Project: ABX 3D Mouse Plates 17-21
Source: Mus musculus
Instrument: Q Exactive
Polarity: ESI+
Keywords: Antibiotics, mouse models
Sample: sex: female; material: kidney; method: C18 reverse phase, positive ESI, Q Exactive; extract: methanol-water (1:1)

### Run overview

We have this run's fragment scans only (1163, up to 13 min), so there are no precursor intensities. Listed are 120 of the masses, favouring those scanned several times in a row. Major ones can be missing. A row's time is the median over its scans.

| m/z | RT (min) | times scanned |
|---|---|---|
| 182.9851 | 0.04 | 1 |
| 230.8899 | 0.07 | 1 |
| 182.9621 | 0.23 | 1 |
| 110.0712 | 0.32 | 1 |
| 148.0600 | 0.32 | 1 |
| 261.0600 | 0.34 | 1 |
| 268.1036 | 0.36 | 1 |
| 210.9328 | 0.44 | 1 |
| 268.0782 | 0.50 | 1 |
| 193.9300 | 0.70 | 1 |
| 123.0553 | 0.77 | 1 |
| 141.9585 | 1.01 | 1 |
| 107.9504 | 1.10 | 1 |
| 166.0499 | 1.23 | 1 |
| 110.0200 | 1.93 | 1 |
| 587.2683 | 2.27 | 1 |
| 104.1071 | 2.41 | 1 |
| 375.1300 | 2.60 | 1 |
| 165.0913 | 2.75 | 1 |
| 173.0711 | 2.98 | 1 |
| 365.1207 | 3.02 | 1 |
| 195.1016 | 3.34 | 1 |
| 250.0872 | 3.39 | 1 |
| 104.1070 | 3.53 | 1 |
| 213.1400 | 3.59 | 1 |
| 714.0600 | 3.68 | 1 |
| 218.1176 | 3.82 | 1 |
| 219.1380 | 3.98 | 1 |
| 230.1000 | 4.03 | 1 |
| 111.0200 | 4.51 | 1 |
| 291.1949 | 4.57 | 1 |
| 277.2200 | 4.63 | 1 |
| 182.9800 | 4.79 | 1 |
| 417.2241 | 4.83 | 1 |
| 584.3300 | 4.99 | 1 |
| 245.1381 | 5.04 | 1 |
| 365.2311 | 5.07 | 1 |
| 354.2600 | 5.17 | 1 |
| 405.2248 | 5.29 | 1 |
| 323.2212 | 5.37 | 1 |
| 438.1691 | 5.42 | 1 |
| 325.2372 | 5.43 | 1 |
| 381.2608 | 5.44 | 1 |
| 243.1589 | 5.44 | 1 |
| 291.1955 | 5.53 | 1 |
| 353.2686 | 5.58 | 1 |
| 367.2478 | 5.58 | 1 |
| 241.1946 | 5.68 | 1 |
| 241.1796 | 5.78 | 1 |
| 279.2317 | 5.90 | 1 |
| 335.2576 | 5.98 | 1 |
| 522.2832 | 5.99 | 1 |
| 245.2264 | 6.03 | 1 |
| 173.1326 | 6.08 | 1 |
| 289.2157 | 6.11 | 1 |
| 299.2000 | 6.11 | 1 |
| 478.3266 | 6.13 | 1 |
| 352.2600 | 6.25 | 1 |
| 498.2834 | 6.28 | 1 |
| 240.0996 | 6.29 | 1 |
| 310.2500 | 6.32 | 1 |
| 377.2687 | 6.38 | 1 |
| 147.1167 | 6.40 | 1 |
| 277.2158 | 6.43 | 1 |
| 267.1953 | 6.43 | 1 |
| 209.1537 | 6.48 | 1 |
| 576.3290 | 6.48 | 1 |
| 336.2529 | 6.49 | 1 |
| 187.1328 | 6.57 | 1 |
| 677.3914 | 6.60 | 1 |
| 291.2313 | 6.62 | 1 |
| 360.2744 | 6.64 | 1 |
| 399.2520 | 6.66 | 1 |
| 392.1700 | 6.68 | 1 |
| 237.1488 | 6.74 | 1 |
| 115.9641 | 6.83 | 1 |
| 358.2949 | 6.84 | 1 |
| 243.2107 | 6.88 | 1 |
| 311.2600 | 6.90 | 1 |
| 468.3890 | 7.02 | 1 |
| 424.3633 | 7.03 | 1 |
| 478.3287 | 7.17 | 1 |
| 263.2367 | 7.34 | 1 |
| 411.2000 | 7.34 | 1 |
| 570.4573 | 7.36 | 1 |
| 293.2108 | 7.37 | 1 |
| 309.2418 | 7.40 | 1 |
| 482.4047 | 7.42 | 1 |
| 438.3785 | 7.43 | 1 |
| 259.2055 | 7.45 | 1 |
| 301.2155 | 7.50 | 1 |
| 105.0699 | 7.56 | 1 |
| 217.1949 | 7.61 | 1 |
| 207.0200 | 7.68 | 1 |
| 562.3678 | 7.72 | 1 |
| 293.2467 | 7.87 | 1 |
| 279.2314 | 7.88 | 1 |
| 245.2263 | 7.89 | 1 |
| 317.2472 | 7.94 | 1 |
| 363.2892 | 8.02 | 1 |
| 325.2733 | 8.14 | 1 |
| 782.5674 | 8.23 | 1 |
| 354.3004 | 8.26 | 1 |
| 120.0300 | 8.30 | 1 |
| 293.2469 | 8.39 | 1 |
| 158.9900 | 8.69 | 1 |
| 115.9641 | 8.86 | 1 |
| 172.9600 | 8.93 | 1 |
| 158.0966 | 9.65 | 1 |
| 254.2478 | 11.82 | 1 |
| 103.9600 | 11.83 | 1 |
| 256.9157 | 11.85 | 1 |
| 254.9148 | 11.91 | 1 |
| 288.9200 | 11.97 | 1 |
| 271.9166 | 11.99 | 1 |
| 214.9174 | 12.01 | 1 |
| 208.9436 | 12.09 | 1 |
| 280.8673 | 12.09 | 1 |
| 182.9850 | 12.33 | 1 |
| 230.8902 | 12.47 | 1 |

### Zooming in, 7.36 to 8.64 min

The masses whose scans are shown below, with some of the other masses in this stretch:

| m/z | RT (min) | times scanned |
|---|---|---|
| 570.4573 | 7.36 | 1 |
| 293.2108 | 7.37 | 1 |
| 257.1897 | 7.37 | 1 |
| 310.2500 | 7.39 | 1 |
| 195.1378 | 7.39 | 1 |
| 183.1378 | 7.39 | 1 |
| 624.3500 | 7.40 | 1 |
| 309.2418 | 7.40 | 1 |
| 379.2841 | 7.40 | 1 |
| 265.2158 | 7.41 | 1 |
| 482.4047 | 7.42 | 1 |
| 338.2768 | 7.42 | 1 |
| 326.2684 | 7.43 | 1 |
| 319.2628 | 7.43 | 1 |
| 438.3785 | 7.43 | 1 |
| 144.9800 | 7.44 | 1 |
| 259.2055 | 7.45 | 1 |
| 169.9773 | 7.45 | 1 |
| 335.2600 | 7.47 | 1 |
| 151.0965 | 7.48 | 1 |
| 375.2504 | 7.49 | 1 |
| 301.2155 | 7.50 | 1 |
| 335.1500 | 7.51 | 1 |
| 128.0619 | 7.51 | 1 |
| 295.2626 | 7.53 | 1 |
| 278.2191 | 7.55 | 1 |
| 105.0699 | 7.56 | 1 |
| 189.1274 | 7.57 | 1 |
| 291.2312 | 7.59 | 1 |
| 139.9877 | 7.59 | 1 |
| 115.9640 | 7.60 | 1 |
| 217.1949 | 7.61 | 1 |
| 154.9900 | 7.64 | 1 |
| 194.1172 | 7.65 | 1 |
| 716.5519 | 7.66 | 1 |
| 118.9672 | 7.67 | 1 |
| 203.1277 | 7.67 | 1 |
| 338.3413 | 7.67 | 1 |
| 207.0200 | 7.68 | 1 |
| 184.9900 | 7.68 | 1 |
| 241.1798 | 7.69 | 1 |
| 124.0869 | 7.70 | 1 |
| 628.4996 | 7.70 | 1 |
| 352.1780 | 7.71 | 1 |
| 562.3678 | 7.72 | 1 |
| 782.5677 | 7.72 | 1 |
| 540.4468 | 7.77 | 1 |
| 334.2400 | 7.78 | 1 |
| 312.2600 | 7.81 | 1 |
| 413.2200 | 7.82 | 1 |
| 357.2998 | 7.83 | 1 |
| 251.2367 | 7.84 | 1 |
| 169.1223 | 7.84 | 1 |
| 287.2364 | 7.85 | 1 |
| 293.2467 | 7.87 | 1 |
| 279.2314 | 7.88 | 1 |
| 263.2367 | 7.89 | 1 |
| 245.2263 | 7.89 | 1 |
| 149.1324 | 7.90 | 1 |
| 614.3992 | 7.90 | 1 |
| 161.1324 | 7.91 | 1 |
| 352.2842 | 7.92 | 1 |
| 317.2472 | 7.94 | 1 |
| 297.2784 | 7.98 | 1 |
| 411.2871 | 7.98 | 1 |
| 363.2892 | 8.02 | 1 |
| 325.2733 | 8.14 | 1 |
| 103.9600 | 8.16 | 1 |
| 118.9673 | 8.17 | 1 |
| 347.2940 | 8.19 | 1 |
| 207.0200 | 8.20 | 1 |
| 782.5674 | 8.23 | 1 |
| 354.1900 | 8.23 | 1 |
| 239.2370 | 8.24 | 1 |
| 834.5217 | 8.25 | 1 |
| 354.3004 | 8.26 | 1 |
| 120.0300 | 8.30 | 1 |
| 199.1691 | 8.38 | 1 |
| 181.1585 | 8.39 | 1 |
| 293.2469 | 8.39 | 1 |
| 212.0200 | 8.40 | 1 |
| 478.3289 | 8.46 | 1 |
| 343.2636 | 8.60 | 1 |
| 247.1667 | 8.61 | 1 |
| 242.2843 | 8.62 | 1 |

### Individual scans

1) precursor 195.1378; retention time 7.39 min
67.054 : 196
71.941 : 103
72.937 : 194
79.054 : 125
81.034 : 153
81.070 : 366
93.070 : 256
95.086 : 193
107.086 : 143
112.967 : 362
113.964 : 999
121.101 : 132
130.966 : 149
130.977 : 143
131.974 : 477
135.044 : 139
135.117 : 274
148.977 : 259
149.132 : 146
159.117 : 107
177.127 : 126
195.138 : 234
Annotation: Best ion formula, uncertain: C12H19O2+. Much of the strong signal is not assigned to this ion.

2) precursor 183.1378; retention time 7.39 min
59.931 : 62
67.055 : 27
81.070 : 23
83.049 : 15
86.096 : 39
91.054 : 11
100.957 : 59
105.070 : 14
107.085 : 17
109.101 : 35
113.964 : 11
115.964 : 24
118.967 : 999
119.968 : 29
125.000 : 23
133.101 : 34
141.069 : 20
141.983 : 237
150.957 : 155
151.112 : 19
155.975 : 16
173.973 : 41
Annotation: Composition C11H19O2+; not identified further. This scan alone may not settle the call. Much of the strong signal is not assigned to this ion.

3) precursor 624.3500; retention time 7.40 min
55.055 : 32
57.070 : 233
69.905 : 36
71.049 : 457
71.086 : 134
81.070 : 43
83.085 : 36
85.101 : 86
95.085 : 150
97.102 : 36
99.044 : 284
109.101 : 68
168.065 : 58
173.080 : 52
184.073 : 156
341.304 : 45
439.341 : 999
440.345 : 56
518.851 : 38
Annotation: A weak lead: PS 23:1;O, C29H54NO11P, [M+H]+. Estimated probability 0.73.
Peak assignments:
- 57.070 C4H9+
- 71.049 C4H7O+
- 71.086 C5H11+
- 81.070 C6H9+
- 85.101 C6H13+
- 95.085 C7H11+
- 99.044 C5H7O2+
- 109.101 C8H13+
- 168.065 C8H10NO3+
- 173.080 C8H13O4+
- 184.073 C5H15NO4P+
- 341.304 C21H41O3+
- 439.341 C26H47O5+

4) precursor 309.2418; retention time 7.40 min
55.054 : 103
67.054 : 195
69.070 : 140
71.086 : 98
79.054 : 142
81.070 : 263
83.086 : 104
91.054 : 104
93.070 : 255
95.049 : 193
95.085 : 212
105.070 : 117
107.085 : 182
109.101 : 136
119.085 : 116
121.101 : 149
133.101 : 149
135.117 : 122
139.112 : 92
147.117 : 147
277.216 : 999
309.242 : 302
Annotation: Probably FA 18:3;O methyl ester, C19H32O3, as [M+H]+. Estimated probability 0.73.
Peak assignments:
- 55.054 C4H7+
- 67.054 C5H7+
- 69.070 C5H9+
- 71.086 C5H11+
- 79.054 C6H7+
- 81.070 C6H9+
- 83.086 C6H11+
- 91.054 C7H7+
- 93.070 C7H9+
- 95.049 C6H7O+
- 95.085 C7H11+
- 105.070 C8H9+
- 107.085 C8H11+
- 109.101 C8H13+
- 119.085 C9H11+
- 121.101 C9H13+
- 133.101 C10H13+
- 135.117 C10H15+
- 139.112 C9H15O+
- 147.117 C11H15+
- 277.216 C18H29O2+
- 309.242 precursor

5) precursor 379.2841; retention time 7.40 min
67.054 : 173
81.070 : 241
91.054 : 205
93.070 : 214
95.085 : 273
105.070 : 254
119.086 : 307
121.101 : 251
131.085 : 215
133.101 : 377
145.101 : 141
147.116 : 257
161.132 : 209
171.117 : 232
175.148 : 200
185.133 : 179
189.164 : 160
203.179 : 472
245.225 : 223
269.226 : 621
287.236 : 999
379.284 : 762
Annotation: Ion C23H39O4+, likely [M+H]+ of C23H38O4; structure open. Estimated probability 0.99. Class: Glycerolipids.
Peak assignments:
- 67.054 C5H7+
- 81.070 C6H9+
- 91.054 C7H7+
- 93.070 C7H9+
- 95.085 C7H11+
- 105.070 C8H9+
- 119.086 C9H11+
- 121.101 C9H13+
- 131.085 C10H11+
- 133.101 C10H13+
- 145.101 C11H13+
- 147.116 C11H15+
- 161.132 C12H17+
- 171.117 C13H15+
- 175.148 C13H19+
- 185.133 C14H17+
- 189.164 C14H21+
- 203.179 C15H23+
- 245.225 C18H29+
- 269.226 C20H29+
- 287.236 C20H31O+
- 379.284 precursor

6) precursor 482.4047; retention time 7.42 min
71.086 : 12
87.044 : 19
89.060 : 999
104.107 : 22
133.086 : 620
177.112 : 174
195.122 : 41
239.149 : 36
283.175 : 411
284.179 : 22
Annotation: Ion C25H56NO7+, likely [M+NH4]+ of C25H52O7; structure open. Estimated probability 0.89.
Structure candidates for C25H52O7 [M+NH4]+, most likely first:
- CCCCCCCCCCCCCOCCOCCOCCOCCOCCOCCO, p=0.27
- CCCCCCCCCCCC(C)OCCOCCOCCOCCOCCOCCO (in silico), p=0.08
- not listed, p=0.65
Peak assignments:
- 195.122 C8H19O5+
- 283.175 C12H27O7+

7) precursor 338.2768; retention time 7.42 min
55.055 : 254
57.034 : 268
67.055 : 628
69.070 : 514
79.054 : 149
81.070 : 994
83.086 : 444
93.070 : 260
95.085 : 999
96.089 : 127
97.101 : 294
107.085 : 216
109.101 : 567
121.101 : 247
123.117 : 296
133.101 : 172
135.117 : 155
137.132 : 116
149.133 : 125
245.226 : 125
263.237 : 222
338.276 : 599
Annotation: A weak lead: MG 18:2, C21H38O4, [M+H-H2O]+. What was isolated is the M+1 isotope of that ion. Estimated probability 0.65.

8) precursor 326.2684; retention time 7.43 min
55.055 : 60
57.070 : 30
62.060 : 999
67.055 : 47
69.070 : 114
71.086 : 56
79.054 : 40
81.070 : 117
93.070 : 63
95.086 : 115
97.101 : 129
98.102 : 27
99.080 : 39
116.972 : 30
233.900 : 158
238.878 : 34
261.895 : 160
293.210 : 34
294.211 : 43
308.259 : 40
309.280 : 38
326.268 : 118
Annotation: A weak lead: NAE 17:2;O, C19H35NO3, [M+H]+. Estimated probability 0.63.
Peak assignments:
- 55.055 C4H7+
- 62.060 C2H8NO+
- 67.055 C5H7+
- 69.070 C5H9+
- 71.086 C5H11+
- 81.070 C6H9+
- 93.070 C7H9+
- 95.086 C7H11+
- 97.101 C7H13+
- 326.268 precursor

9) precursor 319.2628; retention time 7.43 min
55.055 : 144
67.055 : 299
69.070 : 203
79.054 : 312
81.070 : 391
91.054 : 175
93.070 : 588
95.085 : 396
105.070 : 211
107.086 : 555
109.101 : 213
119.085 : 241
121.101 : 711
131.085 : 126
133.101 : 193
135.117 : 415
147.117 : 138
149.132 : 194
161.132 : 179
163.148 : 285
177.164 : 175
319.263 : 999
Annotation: A weak lead: FA 20:3;O methyl ester, C21H36O3, [M+H-H2O]+. Estimated probability 0.73.
Peak assignments:
- 55.055 C4H7+
- 67.055 C5H7+
- 69.070 C5H9+
- 79.054 C6H7+
- 81.070 C6H9+
- 91.054 C7H7+
- 93.070 C7H9+
- 95.085 C7H11+
- 105.070 C8H9+
- 107.086 C8H11+
- 109.101 C8H13+
- 119.085 C9H11+
- 121.101 C9H13+
- 131.085 C10H11+
- 133.101 C10H13+
- 135.117 C10H15+
- 147.117 C11H15+
- 149.132 C11H17+
- 161.132 C12H17+
- 163.148 C12H19+
- 177.164 C13H21+
- 319.263 precursor

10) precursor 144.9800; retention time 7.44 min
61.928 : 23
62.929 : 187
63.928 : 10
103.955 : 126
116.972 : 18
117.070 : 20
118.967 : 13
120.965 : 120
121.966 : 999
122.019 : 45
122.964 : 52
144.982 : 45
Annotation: Likely inorganic or metal-containing ion. Estimated probability 0.80.

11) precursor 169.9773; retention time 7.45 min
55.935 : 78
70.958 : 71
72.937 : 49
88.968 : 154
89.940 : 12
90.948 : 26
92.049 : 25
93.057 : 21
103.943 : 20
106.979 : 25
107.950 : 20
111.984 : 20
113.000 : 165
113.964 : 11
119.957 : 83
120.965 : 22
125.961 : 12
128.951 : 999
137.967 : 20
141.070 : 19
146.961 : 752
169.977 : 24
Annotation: Likely inorganic or metal-containing ion. Estimated probability 0.80.

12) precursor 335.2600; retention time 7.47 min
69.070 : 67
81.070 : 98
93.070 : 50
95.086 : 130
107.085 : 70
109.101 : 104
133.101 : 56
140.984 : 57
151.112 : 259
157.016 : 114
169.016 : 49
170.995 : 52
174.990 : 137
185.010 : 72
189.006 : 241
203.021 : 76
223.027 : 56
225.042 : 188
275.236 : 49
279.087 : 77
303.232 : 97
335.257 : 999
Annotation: Small ions: 133.101 C10H13+, 109.101 C8H13+, 107.085 C8H11+, 95.086 C7H11+, 93.070 C7H9+, 81.070 C6H9+, 69.070 C5H9+.

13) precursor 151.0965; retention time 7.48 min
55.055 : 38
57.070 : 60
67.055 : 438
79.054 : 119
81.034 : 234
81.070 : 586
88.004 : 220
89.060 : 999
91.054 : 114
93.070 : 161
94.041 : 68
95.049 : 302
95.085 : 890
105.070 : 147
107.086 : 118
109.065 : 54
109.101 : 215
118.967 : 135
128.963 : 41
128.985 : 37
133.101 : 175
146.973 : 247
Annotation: Likely Triethylene glycol, OCCOCCOCCO (C6H14O4, [M+H]+).

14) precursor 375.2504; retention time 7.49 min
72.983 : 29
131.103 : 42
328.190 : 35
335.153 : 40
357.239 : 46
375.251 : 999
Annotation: Composition C21H36NaO4+; not identified further. Another ion of the same compound would help confirm this.

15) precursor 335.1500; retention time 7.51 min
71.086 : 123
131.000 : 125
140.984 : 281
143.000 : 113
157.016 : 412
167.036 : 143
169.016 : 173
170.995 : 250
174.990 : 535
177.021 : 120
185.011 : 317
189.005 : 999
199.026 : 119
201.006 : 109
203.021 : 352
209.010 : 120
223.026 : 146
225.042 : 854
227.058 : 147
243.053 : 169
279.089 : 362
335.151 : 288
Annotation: Probably not a sample metabolite as such: nickel adduct ion, NiC16H27N3O+. Estimated probability 0.84.

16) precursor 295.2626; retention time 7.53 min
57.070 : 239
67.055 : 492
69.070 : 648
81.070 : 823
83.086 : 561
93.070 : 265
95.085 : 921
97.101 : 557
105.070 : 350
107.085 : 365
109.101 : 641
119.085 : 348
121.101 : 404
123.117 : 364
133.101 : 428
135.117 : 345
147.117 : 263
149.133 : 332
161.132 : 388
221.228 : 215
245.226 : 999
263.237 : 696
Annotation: A weak lead: FA 18:1;O methyl ester, C19H36O3, [M+H-H2O]+. Estimated probability 0.66.
Peak assignments:
- 57.070 C4H9+
- 67.055 C5H7+
- 69.070 C5H9+
- 81.070 C6H9+
- 83.086 C6H11+
- 93.070 C7H9+
- 95.085 C7H11+
- 97.101 C7H13+
- 105.070 C8H9+
- 107.085 C8H11+
- 109.101 C8H13+
- 119.085 C9H11+
- 121.101 C9H13+
- 123.117 C9H15+
- 133.101 C10H13+
- 135.117 C10H15+
- 147.117 C11H15+
- 149.133 C11H17+
- 161.132 C12H17+
- 245.226 C18H29+
- 263.237 C18H31O+

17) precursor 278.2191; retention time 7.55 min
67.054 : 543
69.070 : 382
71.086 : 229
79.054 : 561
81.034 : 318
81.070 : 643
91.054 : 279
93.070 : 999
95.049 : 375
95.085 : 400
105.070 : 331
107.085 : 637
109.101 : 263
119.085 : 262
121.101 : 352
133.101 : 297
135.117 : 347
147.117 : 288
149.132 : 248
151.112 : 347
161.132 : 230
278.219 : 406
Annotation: Composition C18H29O2+; not identified further. What was isolated is the M+1 isotope of that ion. Estimated probability 0.93.

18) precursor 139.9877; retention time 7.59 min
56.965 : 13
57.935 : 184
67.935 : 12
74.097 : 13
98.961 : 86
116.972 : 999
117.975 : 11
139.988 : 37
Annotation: Likely inorganic or metal-containing ion. This scan alone may not settle the call. Estimated probability 0.78.

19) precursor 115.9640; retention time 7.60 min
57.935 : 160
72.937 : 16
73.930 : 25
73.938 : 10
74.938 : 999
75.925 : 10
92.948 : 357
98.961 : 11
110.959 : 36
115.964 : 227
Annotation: Likely inorganic or metal-containing ion. Estimated probability 0.80.

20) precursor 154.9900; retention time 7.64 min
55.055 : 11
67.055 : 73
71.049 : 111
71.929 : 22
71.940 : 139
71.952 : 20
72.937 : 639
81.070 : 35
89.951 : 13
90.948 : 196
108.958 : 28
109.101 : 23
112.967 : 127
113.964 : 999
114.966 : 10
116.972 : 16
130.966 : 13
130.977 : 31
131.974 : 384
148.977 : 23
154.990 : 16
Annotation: Likely inorganic or metal-containing ion. Estimated probability 0.80.

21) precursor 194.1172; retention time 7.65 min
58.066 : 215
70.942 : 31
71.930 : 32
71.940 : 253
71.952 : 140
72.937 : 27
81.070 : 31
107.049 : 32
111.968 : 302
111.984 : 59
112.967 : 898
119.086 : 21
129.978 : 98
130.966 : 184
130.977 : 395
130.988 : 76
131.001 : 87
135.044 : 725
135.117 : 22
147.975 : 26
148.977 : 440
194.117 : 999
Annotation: Composition C11H16NO2+; not identified further. Much of the strong signal is not assigned to this ion.

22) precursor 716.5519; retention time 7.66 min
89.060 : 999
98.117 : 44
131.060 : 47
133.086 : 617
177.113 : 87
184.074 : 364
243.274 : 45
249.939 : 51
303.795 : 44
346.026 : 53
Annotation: Small ions: 133.086 C6H13O3+, 89.060 C4H9O2+. Possible markers: 133.086 (polyethylene glycol unit), 89.060 (polyethylene glycol unit).

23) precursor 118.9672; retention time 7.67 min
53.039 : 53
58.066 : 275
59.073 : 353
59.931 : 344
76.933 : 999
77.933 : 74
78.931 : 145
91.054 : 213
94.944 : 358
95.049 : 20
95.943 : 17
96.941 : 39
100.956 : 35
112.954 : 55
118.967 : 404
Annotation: Likely inorganic or metal-containing ion. Estimated probability 0.80.

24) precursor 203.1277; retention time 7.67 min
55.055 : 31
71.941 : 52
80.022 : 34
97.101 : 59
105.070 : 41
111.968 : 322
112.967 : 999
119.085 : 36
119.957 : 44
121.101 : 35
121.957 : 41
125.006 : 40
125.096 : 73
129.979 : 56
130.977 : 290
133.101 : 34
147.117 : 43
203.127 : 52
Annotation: Composition C10H19O4+; not identified further. This scan alone may not settle the call. Much of the strong signal is not assigned to this ion.

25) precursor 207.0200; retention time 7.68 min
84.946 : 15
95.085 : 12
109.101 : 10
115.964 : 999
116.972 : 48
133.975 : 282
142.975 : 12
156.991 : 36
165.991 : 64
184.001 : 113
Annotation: Likely inorganic or metal-containing ion. This scan alone may not settle the call. Estimated probability 0.78.

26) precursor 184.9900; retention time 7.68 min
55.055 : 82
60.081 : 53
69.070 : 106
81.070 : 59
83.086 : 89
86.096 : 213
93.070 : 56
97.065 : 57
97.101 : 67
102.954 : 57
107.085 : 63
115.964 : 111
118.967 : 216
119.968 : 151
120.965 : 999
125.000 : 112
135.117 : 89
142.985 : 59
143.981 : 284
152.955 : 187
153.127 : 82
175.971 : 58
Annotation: Likely inorganic or metal-containing ion. Estimated probability 0.80.

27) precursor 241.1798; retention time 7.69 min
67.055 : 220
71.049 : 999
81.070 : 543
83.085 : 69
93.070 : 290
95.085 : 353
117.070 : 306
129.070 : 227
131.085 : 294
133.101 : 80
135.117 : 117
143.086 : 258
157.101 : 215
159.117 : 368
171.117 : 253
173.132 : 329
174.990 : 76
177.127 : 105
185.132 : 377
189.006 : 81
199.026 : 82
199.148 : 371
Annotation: Best ion formula, uncertain: C14H25O3+. Estimated probability 0.76.
Peak assignments:
- 67.055 C5H7+
- 71.049 C4H7O+
- 81.070 C6H9+
- 83.085 C6H11+
- 93.070 C7H9+
- 95.085 C7H11+
- 117.070 C9H9+
- 129.070 C10H9+
- 131.085 C10H11+
- 135.117 C10H15+
- 143.086 C11H11+
- 157.101 C12H13+
- 159.117 C12H15+
- 171.117 C13H15+
- 173.132 C13H17+
- 177.127 C12H17O+

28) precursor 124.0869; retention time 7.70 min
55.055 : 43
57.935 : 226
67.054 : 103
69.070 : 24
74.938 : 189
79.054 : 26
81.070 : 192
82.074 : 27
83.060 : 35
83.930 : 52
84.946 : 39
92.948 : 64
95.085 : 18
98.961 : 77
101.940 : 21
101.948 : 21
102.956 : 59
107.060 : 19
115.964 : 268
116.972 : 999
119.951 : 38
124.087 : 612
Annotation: Likely inorganic or metal-containing ion. Estimated probability 0.80.

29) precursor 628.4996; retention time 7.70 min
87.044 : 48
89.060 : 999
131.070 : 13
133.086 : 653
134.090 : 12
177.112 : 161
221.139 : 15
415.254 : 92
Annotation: [M+NH4]+ of C32H66O10; a weak lead is CCCCCCCCCCCCCCOCCOCCOCCOCCOCCOCCOCCOCCOCCO or something close to it. Estimated probability 0.66. Class: Organooxygen compounds.
Peak assignments:
- 87.044 C4H7O2+
- 89.060 C4H9O2+
- 133.086 C6H13O3+
- 177.112 C8H17O4+
- 415.254 C18H39O10+

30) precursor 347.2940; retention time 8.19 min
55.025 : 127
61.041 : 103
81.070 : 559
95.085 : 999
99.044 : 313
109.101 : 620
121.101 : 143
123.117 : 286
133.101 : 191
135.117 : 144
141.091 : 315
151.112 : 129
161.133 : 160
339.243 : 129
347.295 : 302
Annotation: Composition C23H39O2+; not identified further. Estimated probability 0.98.
Peak assignments:
- 81.070 C6H9+
- 95.085 C7H11+
- 99.044 C5H7O2+
- 109.101 C8H13+
- 121.101 C9H13+
- 123.117 C9H15+
- 133.101 C10H13+
- 135.117 C10H15+
- 141.091 C8H13O2+
- 151.112 C10H15O+
- 347.295 precursor

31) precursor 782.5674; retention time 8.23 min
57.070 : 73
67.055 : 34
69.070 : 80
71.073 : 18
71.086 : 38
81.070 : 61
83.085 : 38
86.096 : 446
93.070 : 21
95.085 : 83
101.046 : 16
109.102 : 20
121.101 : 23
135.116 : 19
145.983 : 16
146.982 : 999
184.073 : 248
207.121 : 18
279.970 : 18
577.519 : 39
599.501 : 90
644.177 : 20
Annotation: [M+Na]+ of PC 34:1, C42H82NO8P. Estimated probability 0.92.
Peak assignments:
- 57.070 C4H9+
- 69.070 C5H9+
- 81.070 C6H9+
- 86.096 C5H12N+
- 95.085 C7H11+
- 146.982 C2H5NaO4P+

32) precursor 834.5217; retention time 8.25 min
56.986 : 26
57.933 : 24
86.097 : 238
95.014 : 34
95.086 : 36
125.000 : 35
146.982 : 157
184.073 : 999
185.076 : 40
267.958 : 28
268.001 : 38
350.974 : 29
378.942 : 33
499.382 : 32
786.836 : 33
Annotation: Best ion formula, uncertain: C44H78NNaO10P+. Another ion of the same compound would help confirm this. Estimated probability 0.63.
Peak assignments:
- 86.097 C5H12N+
- 146.982 C2H5NaO4P+

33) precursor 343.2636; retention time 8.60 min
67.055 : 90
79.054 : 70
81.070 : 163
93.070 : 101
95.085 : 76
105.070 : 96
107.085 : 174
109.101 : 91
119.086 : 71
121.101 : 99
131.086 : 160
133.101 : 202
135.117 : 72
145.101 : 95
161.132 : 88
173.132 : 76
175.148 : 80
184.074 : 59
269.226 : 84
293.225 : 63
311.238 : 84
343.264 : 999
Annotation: Composition C23H35O2+; not identified further. Estimated probability 1.00. Class: Fatty Acyls.
Peak assignments:
- 67.055 C5H7+
- 79.054 C6H7+
- 81.070 C6H9+
- 93.070 C7H9+
- 95.085 C7H11+
- 105.070 C8H9+
- 107.085 C8H11+
- 109.101 C8H13+
- 119.086 C9H11+
- 121.101 C9H13+
- 131.086 C10H11+
- 133.101 C10H13+
- 135.117 C10H15+
- 145.101 C11H13+
- 161.132 C12H17+
- 173.132 C13H17+
- 175.148 C13H19+
- 269.226 C20H29+
- 293.225 C22H29+
- 343.264 precursor

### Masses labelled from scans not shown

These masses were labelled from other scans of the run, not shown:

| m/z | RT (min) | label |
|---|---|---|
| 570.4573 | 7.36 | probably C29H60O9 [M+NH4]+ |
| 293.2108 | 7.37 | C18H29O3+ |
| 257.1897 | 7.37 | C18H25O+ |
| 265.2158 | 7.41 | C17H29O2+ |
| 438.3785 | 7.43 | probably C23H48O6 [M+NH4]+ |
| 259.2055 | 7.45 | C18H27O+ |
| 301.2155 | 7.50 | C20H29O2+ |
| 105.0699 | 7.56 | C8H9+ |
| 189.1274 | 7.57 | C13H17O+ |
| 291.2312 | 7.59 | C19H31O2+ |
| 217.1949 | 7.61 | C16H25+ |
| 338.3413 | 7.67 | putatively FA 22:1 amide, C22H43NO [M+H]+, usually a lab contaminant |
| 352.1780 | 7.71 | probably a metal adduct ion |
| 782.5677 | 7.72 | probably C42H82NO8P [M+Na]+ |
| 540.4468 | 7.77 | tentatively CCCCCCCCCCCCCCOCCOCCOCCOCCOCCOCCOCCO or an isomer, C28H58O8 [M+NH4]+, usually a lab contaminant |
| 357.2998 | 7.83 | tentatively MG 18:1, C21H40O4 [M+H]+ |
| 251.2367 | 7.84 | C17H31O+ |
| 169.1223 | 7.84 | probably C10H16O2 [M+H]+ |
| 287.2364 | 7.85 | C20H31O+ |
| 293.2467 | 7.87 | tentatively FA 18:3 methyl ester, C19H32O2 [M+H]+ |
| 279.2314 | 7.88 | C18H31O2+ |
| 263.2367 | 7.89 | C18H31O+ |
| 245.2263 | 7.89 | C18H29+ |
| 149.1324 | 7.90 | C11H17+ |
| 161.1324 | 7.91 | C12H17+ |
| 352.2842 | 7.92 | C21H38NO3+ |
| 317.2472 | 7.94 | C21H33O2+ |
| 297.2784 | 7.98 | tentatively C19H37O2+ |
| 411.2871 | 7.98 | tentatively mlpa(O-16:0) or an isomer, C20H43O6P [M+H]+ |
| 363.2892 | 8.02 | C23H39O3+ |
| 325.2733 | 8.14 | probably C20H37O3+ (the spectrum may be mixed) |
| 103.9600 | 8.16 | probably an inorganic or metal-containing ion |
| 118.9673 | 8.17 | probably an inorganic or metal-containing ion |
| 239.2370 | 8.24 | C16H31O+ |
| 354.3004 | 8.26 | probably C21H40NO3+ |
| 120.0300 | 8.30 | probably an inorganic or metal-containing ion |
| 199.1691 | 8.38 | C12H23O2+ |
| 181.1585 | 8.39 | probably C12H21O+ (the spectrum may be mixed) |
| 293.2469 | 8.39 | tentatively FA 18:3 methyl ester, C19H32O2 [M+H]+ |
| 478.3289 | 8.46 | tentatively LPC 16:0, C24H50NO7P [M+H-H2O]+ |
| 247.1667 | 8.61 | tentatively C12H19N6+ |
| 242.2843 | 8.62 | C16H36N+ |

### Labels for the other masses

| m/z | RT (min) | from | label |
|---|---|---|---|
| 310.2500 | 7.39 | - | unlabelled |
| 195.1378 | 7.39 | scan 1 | tentatively C12H19O2+ (the spectrum may be mixed) |
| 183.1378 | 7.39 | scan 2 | probably C11H19O2+ (the spectrum may be mixed) |
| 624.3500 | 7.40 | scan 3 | tentatively PS 23:1;O, C29H54NO11P [M+H]+ |
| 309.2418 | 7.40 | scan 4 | likely FA 18:3;O methyl ester, C19H32O3 [M+H]+ |
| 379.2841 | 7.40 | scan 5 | probably C23H38O4 [M+H]+ |
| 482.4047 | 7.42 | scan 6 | probably C25H52O7 [M+NH4]+ |
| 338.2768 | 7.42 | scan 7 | perhaps an isotope peak of C21H37O3+ |
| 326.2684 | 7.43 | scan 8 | tentatively NAE 17:2;O, C19H35NO3 [M+H]+ |
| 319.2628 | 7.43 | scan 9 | tentatively FA 20:3;O methyl ester, C21H36O3 [M+H-H2O]+ |
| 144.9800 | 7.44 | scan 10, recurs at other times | probably an inorganic or metal-containing ion (perhaps background, or a peak's tail) |
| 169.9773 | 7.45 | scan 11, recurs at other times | probably an inorganic or metal-containing ion (perhaps background, or a peak's tail) |
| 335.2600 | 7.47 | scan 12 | unlabelled |
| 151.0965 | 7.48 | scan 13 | likely Triethylene glycol, C6H14O4 [M+H]+, usually a lab contaminant |
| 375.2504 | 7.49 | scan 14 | probably C21H36NaO4+ |
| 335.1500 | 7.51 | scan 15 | probably a nickel adduct ion |
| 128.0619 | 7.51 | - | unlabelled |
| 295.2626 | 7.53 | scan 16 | tentatively FA 18:1;O methyl ester, C19H36O3 [M+H-H2O]+ |
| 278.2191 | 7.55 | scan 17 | perhaps an isotope peak of C18H29O2+ |
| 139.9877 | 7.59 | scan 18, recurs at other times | probably an inorganic or metal-containing ion (perhaps background, or a peak's tail) |
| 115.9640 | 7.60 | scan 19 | probably an inorganic or metal-containing ion |
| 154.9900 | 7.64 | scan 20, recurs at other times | probably an inorganic or metal-containing ion (perhaps background, or a peak's tail) |
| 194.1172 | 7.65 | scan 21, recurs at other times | probably C11H16NO2+ (the spectrum may be mixed) (perhaps background, or a peak's tail) |
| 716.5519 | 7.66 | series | likely an ethoxylated polymer, one of a series with steps of C2H4O |
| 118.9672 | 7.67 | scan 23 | probably an inorganic or metal-containing ion |
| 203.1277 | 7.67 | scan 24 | probably C10H19O4+ (the spectrum may be mixed) |
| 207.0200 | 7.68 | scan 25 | probably an inorganic or metal-containing ion |
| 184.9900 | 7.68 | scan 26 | probably an inorganic or metal-containing ion |
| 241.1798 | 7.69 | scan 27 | tentatively C14H25O3+ |
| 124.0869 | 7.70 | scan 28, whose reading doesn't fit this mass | unlabelled |
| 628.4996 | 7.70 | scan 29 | tentatively CCCCCCCCCCCCCCOCCOCCOCCOCCOCCOCCOCCOCCOCCO or an isomer, C32H66O10 [M+NH4]+, usually a lab contaminant |
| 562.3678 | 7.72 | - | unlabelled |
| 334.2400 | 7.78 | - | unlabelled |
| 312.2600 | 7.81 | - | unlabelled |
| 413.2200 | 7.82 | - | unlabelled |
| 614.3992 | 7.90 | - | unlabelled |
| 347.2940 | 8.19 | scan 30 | C23H39O2+ |
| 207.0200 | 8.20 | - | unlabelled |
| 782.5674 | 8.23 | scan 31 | PC 34:1, C42H82NO8P [M+Na]+ |
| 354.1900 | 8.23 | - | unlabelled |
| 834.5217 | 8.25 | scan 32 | tentatively C44H78NNaO10P+ |
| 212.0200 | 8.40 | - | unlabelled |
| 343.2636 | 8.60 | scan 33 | C23H35O2+ |